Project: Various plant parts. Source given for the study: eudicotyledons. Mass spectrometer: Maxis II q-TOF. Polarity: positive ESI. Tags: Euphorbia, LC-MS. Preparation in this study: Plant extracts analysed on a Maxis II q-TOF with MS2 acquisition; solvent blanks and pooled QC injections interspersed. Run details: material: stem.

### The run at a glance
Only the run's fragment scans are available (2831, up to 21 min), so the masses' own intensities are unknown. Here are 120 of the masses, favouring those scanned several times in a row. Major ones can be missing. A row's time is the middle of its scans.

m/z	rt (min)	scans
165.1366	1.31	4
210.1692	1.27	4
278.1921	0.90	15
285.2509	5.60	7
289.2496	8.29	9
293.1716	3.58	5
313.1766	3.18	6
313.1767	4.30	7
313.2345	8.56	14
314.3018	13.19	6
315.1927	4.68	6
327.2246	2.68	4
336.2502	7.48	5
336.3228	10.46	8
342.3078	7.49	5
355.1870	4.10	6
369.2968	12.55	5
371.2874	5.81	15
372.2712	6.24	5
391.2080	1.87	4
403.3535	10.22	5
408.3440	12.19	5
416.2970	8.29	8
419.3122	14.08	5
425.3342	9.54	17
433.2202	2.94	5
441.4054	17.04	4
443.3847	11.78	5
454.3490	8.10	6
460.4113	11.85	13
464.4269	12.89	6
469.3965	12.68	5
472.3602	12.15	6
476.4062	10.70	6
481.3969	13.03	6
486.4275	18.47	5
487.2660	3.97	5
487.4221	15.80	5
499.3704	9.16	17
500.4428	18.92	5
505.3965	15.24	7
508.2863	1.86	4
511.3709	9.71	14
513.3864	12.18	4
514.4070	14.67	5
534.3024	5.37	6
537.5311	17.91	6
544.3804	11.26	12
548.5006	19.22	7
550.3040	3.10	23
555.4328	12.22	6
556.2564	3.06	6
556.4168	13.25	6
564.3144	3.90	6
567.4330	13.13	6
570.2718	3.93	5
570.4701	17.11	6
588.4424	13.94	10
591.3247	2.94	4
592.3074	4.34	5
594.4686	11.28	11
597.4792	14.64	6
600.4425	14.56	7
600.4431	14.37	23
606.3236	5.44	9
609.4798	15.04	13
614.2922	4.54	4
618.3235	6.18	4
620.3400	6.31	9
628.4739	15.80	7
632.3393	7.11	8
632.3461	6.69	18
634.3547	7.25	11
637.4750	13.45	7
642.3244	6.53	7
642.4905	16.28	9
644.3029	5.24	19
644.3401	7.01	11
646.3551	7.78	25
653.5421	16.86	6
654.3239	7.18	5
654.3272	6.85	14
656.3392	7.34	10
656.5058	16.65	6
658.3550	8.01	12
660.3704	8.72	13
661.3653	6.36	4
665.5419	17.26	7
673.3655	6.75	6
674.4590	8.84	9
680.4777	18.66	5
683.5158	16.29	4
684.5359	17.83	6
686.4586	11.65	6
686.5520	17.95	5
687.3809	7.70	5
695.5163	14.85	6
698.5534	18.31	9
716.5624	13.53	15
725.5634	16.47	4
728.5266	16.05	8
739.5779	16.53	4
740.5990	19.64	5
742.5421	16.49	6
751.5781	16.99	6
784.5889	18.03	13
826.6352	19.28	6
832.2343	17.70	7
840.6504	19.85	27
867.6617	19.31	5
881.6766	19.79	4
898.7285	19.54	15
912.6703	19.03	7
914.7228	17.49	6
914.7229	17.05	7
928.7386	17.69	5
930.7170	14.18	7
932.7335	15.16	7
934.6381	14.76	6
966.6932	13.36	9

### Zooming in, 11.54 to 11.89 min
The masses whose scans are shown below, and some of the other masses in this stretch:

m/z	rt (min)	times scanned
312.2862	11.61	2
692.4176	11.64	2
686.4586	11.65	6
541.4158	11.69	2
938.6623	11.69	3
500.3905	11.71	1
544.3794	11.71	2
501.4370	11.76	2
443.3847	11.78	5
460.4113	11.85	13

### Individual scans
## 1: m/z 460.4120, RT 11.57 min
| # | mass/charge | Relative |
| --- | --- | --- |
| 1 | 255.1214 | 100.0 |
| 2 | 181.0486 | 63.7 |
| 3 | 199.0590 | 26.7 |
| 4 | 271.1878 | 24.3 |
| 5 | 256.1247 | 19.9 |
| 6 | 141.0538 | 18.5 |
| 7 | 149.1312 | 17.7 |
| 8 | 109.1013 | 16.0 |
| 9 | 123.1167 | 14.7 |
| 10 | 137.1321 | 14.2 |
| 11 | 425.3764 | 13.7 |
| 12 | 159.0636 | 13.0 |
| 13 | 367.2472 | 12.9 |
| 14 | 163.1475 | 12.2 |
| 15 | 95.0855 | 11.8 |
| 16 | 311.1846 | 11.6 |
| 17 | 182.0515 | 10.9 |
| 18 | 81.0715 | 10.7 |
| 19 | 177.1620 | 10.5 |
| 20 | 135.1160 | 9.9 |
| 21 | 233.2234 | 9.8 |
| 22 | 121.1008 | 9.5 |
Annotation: C30H54NO2+; most likely C30H50O2 as [M+NH4]+. No structure assigned. Some main peaks are unassigned, so the spectrum may be mixed.

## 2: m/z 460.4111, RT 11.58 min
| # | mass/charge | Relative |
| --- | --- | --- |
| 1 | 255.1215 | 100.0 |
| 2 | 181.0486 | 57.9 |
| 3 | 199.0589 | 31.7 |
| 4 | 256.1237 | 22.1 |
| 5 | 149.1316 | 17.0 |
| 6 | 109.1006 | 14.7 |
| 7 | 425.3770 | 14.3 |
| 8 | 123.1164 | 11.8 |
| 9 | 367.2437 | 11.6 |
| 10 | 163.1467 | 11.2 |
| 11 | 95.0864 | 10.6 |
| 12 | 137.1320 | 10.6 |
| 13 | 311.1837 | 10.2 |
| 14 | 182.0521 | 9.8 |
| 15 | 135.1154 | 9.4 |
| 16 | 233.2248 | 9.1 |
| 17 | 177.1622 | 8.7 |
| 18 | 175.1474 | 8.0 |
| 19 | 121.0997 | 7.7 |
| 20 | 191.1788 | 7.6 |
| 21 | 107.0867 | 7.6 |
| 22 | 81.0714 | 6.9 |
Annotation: C30H54NO2+; most likely C30H50O2 as [M+NH4]+. No structure assigned. Some main peaks are unassigned, so the spectrum may be mixed.

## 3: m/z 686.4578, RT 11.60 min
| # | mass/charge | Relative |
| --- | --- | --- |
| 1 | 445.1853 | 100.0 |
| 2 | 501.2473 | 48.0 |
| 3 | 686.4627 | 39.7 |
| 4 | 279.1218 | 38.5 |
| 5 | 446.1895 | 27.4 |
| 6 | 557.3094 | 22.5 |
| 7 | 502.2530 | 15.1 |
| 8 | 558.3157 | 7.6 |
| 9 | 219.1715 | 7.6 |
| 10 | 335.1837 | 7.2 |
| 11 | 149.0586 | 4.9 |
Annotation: Ion formula probably C40H64NO8+.
Ranked candidates for C40H60O8 [M+NH4]+: CC(C)(C)c1cc(CCC(=O)OCC2(COC(=O)CCc3cc(C(C)(C)C)c(O)c(C(C)(C)C)c3)COCOC2)cc(C(C)(C)C)c1O (in silico) 0.20 | something else 0.80
Peaks: 686.4627 precursor | 557.3094 C32H45O8+ | 501.2473 C28H37O8+ | 445.1853 C24H29O8+ | 335.1837 C19H27O5+ | 279.1218 C15H19O5+ | 219.1715 C15H23O+ | 149.0586 C9H9O2+

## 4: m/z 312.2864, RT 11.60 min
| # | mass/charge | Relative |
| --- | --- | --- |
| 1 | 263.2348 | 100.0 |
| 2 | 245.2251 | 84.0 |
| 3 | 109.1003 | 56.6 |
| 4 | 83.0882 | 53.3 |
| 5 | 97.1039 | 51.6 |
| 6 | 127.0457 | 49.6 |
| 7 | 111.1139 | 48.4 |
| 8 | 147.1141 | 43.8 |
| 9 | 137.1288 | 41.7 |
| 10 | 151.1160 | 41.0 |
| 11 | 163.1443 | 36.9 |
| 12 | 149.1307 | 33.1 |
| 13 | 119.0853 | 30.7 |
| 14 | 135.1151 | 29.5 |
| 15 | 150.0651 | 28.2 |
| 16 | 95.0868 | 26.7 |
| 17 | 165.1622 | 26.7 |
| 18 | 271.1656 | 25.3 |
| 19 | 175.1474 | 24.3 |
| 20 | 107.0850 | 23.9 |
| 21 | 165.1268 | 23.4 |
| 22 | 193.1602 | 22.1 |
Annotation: Ion formula probably C19H38NO2+. This scan alone may not settle the call.

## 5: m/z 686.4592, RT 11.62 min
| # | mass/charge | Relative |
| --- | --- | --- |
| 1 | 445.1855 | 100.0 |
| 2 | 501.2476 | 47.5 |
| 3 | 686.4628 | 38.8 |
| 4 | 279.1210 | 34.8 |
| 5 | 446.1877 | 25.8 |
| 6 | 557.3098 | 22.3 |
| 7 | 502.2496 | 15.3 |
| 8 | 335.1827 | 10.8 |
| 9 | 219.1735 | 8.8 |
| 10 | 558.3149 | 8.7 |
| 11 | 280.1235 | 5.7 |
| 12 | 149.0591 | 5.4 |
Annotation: Ion formula probably C40H64NO8+.
Ranked candidates for C40H60O8 [M+NH4]+: CC(C)(C)c1cc(CCC(=O)OCC2(COC(=O)CCc3cc(C(C)(C)C)c(O)c(C(C)(C)C)c3)COCOC2)cc(C(C)(C)C)c1O (in silico) 0.20 | something else 0.80
Peaks: 686.4628 precursor | 557.3098 C32H45O8+ | 501.2476 C28H37O8+ | 445.1855 C24H29O8+ | 279.1210 C15H19O5+ | 219.1735 C15H23O+ | 149.0591 C9H9O2+

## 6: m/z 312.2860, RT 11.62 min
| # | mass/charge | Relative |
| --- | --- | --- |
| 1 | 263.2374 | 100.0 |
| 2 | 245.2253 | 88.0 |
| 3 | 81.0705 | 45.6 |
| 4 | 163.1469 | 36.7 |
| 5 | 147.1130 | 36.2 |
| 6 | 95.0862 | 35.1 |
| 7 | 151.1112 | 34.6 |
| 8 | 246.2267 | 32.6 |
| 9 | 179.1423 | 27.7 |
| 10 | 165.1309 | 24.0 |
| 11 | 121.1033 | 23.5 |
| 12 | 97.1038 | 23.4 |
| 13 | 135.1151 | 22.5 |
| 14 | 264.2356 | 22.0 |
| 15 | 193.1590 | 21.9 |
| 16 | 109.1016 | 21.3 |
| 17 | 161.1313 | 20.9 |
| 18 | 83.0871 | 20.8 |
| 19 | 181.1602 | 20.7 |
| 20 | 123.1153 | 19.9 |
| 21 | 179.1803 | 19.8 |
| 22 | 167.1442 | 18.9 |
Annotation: A weak lead: FA 18:2 methyl ester, C19H34O2, [M+NH4]+. This scan alone may not settle the call.
Peaks: 263.2374 C18H31O+ | 245.2253 C18H29+ | 181.1602 C12H21O+ | 179.1803 C13H23+ | 167.1442 C11H19O+ | 163.1469 C12H19+ | 161.1313 C12H17+ | 151.1112 C10H15O+ | 135.1151 C10H15+ | 123.1153 C9H15+ | 109.1016 C8H13+ | 95.0862 C7H11+ | 83.0871 C6H11+ | 81.0705 C6H9+

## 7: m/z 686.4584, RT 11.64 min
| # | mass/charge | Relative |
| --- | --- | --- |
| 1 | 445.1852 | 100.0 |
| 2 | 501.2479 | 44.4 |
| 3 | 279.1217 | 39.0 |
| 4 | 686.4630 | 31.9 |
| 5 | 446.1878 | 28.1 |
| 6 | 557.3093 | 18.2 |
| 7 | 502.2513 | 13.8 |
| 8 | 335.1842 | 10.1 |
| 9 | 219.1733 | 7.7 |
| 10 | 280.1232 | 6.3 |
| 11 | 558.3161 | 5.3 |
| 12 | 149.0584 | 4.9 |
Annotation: Ion formula probably C40H64NO8+.
Ranked candidates for C40H60O8 [M+NH4]+: CC(C)(C)c1cc(CCC(=O)OCC2(COC(=O)CCc3cc(C(C)(C)C)c(O)c(C(C)(C)C)c3)COCOC2)cc(C(C)(C)C)c1O (in silico) 0.20 | something else 0.80
Peaks: 686.4630 precursor | 557.3093 C32H45O8+ | 501.2479 C28H37O8+ | 445.1852 C24H29O8+ | 335.1842 C19H27O5+ | 279.1217 C15H19O5+ | 219.1733 C15H23O+ | 149.0584 C9H9O2+

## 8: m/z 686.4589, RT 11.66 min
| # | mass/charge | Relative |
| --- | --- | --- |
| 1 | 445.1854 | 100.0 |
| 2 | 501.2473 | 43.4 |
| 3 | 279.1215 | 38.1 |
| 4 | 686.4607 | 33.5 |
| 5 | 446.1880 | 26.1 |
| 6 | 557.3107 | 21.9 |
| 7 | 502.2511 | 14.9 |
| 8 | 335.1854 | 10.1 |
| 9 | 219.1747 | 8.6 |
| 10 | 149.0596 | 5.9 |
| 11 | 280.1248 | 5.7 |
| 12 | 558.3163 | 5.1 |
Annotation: Ion formula probably C40H64NO8+.
Ranked candidates for C40H60O8 [M+NH4]+: CC(C)(C)c1cc(CCC(=O)OCC2(COC(=O)CCc3cc(C(C)(C)C)c(O)c(C(C)(C)C)c3)COCOC2)cc(C(C)(C)C)c1O (in silico) 0.20 | something else 0.80
Peaks: 686.4607 precursor | 557.3107 C32H45O8+ | 501.2473 C28H37O8+ | 445.1854 C24H29O8+ | 335.1854 C19H27O5+ | 279.1215 C15H19O5+ | 219.1747 C15H23O+ | 149.0596 C9H9O2+

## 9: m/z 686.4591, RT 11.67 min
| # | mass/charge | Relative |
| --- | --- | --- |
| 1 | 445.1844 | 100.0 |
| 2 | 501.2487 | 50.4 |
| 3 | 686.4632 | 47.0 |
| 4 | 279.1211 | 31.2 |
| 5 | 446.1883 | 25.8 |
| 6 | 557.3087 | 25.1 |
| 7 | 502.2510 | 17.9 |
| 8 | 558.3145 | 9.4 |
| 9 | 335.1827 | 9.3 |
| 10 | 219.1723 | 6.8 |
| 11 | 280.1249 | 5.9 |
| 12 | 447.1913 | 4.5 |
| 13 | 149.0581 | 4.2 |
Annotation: Ion formula probably C40H64NO8+.
Ranked candidates for C40H60O8 [M+NH4]+: CC(C)(C)c1cc(CCC(=O)OCC2(COC(=O)CCc3cc(C(C)(C)C)c(O)c(C(C)(C)C)c3)COCOC2)cc(C(C)(C)C)c1O (in silico) 0.20 | something else 0.80
Peaks: 686.4632 precursor | 557.3087 C32H45O8+ | 501.2487 C28H37O8+ | 445.1844 C24H29O8+ | 279.1211 C15H19O5+ | 219.1723 C15H23O+ | 149.0581 C9H9O2+

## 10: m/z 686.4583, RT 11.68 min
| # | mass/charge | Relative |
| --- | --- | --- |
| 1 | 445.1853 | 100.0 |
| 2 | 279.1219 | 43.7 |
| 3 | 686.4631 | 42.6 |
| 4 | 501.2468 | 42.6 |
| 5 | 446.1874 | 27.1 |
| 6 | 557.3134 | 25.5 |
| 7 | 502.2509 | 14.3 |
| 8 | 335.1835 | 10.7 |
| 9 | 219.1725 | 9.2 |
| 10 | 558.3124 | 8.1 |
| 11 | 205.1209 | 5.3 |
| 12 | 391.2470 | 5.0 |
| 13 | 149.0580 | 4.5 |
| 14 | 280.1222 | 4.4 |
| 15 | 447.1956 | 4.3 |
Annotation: Ion formula probably C40H64NO8+.
Ranked candidates for C40H60O8 [M+NH4]+: CC(C)(C)c1cc(CCC(=O)OCC2(COC(=O)CCc3cc(C(C)(C)C)c(O)c(C(C)(C)C)c3)COCOC2)cc(C(C)(C)C)c1O (in silico) 0.20 | something else 0.80
Peaks: 686.4631 precursor | 557.3134 C32H45O8+ | 501.2468 C28H37O8+ | 447.1956 C24H31O8+ | 445.1853 C24H29O8+ | 391.2470 C23H35O5+ | 335.1835 C19H27O5+ | 279.1219 C15H19O5+ | 219.1725 C15H23O+ | 205.1209 C13H17O2+ | 149.0580 C9H9O2+

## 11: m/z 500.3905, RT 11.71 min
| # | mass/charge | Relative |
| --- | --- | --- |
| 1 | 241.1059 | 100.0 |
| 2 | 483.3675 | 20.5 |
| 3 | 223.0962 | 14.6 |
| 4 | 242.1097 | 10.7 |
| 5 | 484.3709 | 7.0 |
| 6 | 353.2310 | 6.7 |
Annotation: No formula scored well. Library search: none.

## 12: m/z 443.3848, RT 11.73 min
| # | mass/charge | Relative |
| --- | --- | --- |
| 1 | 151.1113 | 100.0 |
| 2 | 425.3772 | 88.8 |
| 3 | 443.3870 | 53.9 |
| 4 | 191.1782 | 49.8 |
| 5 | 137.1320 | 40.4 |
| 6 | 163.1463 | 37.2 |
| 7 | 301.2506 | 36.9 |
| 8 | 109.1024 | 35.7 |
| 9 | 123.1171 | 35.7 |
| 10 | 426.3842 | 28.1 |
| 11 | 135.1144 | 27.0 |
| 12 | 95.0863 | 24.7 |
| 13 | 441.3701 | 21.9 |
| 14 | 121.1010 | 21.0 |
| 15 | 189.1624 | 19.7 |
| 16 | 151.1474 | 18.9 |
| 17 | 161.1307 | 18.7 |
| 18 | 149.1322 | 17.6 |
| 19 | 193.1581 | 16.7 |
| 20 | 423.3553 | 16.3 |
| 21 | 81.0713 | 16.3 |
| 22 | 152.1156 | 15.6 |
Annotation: Comes out with scan 1, and together they fit one molecule, C30H50O2, as [M+NH4]+ there and [M+H]+ here. The ion is then C30H51O2+.
Peaks: 443.3870 precursor | 425.3772 C30H49O+ loss of H2O | 301.2506 C21H33O+ | 193.1581 C13H21O+ | 191.1782 C14H23+ | 189.1624 C14H21+ | 163.1463 C12H19+ | 161.1307 C12H17+ | 151.1474 C11H19+ | 151.1113 C10H15O+ | 149.1322 C11H17+ | 137.1320 C10H17+ | 123.1171 C9H15+ | 121.1010 C9H13+ | 109.1024 C8H13+ | 95.0863 C7H11+ | 81.0713 C6H9+

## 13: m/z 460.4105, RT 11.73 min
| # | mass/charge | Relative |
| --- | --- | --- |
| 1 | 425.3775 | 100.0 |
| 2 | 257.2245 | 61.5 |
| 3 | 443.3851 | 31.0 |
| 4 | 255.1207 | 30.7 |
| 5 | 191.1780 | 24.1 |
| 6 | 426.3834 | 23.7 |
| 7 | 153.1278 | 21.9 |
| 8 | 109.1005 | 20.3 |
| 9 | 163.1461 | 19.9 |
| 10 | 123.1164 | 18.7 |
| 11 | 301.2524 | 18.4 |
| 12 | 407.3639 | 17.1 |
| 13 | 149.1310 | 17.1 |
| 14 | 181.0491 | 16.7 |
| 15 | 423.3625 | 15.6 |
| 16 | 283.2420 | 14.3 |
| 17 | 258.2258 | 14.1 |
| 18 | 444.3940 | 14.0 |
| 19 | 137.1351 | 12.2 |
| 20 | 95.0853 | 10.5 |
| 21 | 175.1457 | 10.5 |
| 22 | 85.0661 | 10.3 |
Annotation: C30H54NO2+; most likely C30H50O2 as [M+NH4]+. No structure assigned.
Peaks: 443.3851 C30H51O2+ loss of NH3 | 425.3775 C30H49O+ loss of H2O + NH3 | 407.3639 C30H47+ loss of 2 H2O + NH3 | 301.2524 C21H33O+ | 257.2245 C19H29+ | 191.1780 C14H23+ | 163.1461 C12H19+ | 153.1278 C10H17O+ | 149.1310 C11H17+ | 123.1164 C9H15+ | 109.1005 C8H13+ | 95.0853 C7H11+ | 85.0661 C5H9O+

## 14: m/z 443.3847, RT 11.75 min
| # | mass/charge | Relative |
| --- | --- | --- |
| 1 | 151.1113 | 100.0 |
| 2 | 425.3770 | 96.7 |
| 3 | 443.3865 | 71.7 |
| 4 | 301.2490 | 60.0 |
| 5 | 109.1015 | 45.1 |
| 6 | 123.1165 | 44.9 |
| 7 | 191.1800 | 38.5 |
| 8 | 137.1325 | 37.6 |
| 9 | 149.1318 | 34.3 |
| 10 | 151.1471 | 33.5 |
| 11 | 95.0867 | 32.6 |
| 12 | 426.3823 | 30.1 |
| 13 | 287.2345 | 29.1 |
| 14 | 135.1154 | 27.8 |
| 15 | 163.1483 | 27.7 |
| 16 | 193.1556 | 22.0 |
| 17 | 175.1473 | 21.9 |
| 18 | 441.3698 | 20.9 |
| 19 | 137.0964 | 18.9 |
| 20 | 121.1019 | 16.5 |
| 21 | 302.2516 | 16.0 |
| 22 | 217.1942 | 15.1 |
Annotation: Elutes with scan 1, and together they fit one molecule, C30H50O2, as [M+NH4]+ there and [M+H]+ here. So this ion is probably C30H51O2+.
Peaks: 443.3865 precursor | 425.3770 C30H49O+ loss of H2O | 301.2490 C21H33O+ | 287.2345 C20H31O+ | 217.1942 C16H25+ | 191.1800 C14H23+ | 175.1473 C13H19+ | 163.1483 C12H19+ | 151.1471 C11H19+ | 151.1113 C10H15O+ | 149.1318 C11H17+ | 137.1325 C10H17+ | 137.0964 C9H13O+ | 135.1154 C10H15+ | 123.1165 C9H15+ | 121.1019 C9H13+ | 109.1015 C8H13+ | 95.0867 C7H11+

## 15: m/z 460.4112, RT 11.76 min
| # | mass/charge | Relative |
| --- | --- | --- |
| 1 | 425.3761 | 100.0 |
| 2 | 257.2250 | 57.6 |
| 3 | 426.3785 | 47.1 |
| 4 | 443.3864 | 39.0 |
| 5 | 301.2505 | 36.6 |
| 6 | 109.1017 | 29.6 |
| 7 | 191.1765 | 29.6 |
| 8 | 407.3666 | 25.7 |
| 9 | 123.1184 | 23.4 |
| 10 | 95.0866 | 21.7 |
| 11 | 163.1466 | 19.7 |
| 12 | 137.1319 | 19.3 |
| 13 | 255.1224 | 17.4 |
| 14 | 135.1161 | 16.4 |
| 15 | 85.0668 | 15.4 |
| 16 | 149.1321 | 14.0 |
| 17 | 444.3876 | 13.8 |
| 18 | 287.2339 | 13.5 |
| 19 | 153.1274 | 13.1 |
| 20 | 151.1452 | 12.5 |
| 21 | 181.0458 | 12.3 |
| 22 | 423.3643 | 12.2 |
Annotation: C30H54NO2+; most likely C30H50O2 as [M+NH4]+. No structure assigned.
Peaks: 443.3864 C30H51O2+ loss of NH3 | 425.3761 C30H49O+ loss of H2O + NH3 | 407.3666 C30H47+ loss of 2 H2O + NH3 | 301.2505 C21H33O+ | 287.2339 C20H31O+ | 257.2250 C19H29+ | 163.1466 C12H19+ | 153.1274 C10H17O+ | 149.1321 C11H17+ | 137.1319 C10H17+ | 135.1161 C10H15+ | 123.1184 C9H15+ | 109.1017 C8H13+ | 95.0866 C7H11+

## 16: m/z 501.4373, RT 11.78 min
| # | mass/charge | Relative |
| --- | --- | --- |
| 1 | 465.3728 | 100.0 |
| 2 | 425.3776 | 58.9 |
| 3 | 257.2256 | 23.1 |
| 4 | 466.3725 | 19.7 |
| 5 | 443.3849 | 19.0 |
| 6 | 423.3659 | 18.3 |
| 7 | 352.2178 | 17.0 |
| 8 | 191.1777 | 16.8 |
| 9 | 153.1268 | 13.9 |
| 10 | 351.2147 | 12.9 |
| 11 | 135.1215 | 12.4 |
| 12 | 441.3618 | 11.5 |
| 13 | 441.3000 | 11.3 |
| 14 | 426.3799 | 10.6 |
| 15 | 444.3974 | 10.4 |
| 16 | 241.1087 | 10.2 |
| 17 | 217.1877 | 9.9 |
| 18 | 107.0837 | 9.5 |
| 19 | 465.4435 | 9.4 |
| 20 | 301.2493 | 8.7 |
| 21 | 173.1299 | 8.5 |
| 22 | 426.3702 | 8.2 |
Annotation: Ion formula probably C32H57N2O2+. This ion alone may not settle the call.

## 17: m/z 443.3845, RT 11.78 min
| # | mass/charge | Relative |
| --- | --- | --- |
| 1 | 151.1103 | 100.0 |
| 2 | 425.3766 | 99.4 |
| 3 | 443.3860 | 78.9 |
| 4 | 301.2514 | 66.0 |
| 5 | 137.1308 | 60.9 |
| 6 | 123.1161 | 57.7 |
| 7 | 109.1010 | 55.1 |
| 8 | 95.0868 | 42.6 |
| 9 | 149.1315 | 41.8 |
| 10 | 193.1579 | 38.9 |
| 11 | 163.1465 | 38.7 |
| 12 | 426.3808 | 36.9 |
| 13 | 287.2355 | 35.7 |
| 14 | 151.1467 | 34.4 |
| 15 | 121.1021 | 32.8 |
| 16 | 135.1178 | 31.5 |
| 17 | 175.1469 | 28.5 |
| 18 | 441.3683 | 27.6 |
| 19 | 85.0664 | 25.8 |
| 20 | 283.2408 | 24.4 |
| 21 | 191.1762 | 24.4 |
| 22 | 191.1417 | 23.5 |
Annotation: This mass peaks at the same time as that of scan 1, and together they fit one molecule, C30H50O2, as [M+NH4]+ there and [M+H]+ here. So this ion is probably C30H51O2+.
Peaks: 443.3860 precursor | 425.3766 C30H49O+ loss of H2O | 301.2514 C21H33O+ | 287.2355 C20H31O+ | 283.2408 C21H31+ | 193.1579 C13H21O+ | 191.1417 C13H19O+ | 175.1469 C13H19+ | 163.1465 C12H19+ | 151.1467 C11H19+ | 151.1103 C10H15O+ | 149.1315 C11H17+ | 137.1308 C10H17+ | 135.1178 C10H15+ | 123.1161 C9H15+ | 121.1021 C9H13+ | 109.1010 C8H13+ | 95.0868 C7H11+ | 85.0664 C5H9O+

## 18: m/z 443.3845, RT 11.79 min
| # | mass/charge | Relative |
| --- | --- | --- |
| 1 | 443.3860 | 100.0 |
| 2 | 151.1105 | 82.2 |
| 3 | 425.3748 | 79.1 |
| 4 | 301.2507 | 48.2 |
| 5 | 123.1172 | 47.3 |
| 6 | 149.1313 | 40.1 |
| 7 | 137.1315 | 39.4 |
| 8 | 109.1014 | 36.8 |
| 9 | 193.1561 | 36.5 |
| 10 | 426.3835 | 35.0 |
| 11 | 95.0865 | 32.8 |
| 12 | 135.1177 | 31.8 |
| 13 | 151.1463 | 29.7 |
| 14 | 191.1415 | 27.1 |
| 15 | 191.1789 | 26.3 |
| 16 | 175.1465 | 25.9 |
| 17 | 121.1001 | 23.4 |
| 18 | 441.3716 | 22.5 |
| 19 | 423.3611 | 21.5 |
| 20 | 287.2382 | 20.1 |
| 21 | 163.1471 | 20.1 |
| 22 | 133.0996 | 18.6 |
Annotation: This mass peaks at the same time as that of scan 1, and together they fit one molecule, C30H50O2, as [M+NH4]+ there and [M+H]+ here. That would make the ion C30H51O2+.
Peaks: 443.3860 precursor | 425.3748 C30H49O+ loss of H2O | 301.2507 C21H33O+ | 287.2382 C20H31O+ | 193.1561 C13H21O+ | 191.1789 C14H23+ | 191.1415 C13H19O+ | 175.1465 C13H19+ | 163.1471 C12H19+ | 151.1463 C11H19+ | 151.1105 C10H15O+ | 149.1313 C11H17+ | 137.1315 C10H17+ | 135.1177 C10H15+ | 133.0996 C10H13+ | 123.1172 C9H15+ | 121.1001 C9H13+ | 109.1014 C8H13+ | 95.0865 C7H11+

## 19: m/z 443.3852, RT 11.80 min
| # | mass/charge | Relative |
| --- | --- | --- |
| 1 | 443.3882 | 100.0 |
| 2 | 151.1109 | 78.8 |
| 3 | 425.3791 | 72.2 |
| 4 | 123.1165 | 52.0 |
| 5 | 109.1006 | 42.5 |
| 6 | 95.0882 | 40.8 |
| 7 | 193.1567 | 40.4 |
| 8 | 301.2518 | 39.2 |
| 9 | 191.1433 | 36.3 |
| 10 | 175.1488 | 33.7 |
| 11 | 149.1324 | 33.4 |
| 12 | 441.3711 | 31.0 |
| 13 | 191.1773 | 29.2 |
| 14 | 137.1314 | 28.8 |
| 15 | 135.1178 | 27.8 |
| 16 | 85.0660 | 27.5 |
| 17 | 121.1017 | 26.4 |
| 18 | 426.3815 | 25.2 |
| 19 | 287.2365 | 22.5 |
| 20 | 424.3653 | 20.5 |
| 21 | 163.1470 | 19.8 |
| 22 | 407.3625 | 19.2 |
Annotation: This mass peaks at the same time as that of scan 1, and the two masses fit one molecule, C30H50O2, as [M+NH4]+ there and [M+H]+ here. The ion is then C30H51O2+.
Peaks: 443.3882 precursor | 425.3791 C30H49O+ loss of H2O | 407.3625 C30H47+ loss of 2 H2O | 301.2518 C21H33O+ | 287.2365 C20H31O+ | 193.1567 C13H21O+ | 191.1773 C14H23+ | 191.1433 C13H19O+ | 175.1488 C13H19+ | 163.1470 C12H19+ | 151.1109 C10H15O+ | 149.1324 C11H17+ | 137.1314 C10H17+ | 135.1178 C10H15+ | 123.1165 C9H15+ | 121.1017 C9H13+ | 109.1006 C8H13+ | 85.0660 C5H9O+

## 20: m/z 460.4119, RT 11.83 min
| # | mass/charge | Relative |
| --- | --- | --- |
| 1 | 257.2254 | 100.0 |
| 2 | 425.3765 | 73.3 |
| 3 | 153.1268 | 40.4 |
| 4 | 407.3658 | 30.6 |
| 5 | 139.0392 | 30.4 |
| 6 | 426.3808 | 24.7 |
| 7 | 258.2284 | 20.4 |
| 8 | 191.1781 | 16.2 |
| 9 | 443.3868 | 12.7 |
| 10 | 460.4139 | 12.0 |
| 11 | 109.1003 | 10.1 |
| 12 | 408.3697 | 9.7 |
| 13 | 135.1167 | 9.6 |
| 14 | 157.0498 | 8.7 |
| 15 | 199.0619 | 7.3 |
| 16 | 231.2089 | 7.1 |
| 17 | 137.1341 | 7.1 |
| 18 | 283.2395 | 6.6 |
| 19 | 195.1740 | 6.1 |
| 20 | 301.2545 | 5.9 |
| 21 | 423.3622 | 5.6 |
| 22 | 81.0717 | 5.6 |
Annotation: C30H54NO2+; most likely C30H50O2 as [M+NH4]+. No structure assigned. This scan alone may not settle the call.
Peaks: 460.4139 precursor | 443.3868 C30H51O2+ loss of NH3 | 425.3765 C30H49O+ loss of H2O + NH3 | 407.3658 C30H47+ loss of 2 H2O + NH3 | 301.2545 C21H33O+ | 257.2254 C19H29+ | 231.2089 C17H27+ | 195.1740 C13H23O+ | 191.1781 C14H23+ | 153.1268 C10H17O+ | 137.1341 C10H17+ | 135.1167 C10H15+ | 109.1003 C8H13+

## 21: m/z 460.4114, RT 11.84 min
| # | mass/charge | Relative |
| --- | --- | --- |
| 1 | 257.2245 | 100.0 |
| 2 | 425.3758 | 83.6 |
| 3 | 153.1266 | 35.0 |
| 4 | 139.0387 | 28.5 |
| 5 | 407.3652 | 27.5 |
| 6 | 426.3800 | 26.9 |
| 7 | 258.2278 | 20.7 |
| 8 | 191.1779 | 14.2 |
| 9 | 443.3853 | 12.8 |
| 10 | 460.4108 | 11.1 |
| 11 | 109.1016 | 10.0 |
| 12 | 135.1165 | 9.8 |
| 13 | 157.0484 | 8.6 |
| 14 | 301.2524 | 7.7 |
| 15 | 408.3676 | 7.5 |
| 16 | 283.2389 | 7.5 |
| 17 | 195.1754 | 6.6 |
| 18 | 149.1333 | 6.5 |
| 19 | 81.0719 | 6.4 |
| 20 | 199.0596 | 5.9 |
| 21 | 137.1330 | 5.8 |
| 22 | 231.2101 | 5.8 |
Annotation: C30H54NO2+; most likely C30H50O2 as [M+NH4]+. No structure assigned. This scan alone may not settle the call.
Peaks: 460.4108 precursor | 443.3853 C30H51O2+ loss of NH3 | 425.3758 C30H49O+ loss of H2O + NH3 | 407.3652 C30H47+ loss of 2 H2O + NH3 | 301.2524 C21H33O+ | 257.2245 C19H29+ | 231.2101 C17H27+ | 195.1754 C13H23O+ | 191.1779 C14H23+ | 153.1266 C10H17O+ | 149.1333 C11H17+ | 137.1330 C10H17+ | 135.1165 C10H15+ | 109.1016 C8H13+

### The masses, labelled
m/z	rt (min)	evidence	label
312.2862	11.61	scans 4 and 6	tentatively FA 18:2 methyl ester, C19H34O2 [M+NH4]+
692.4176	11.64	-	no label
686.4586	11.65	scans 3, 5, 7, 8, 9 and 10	tentatively C40H64NO8+
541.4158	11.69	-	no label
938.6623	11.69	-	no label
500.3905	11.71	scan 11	no label
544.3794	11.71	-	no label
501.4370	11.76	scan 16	tentatively C32H57N2O2+
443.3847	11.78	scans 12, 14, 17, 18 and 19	probably C30H50O2 [M+H]+
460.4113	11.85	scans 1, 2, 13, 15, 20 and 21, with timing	probably [M+NH4]+ of the molecule that gives 443.3847 (C30H50O2)

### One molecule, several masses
- At 11.78 min, 2 masses probably come from one molecule, C30H50O2: 443.3847 [M+H]+ and 460.4113 [M+NH4]+.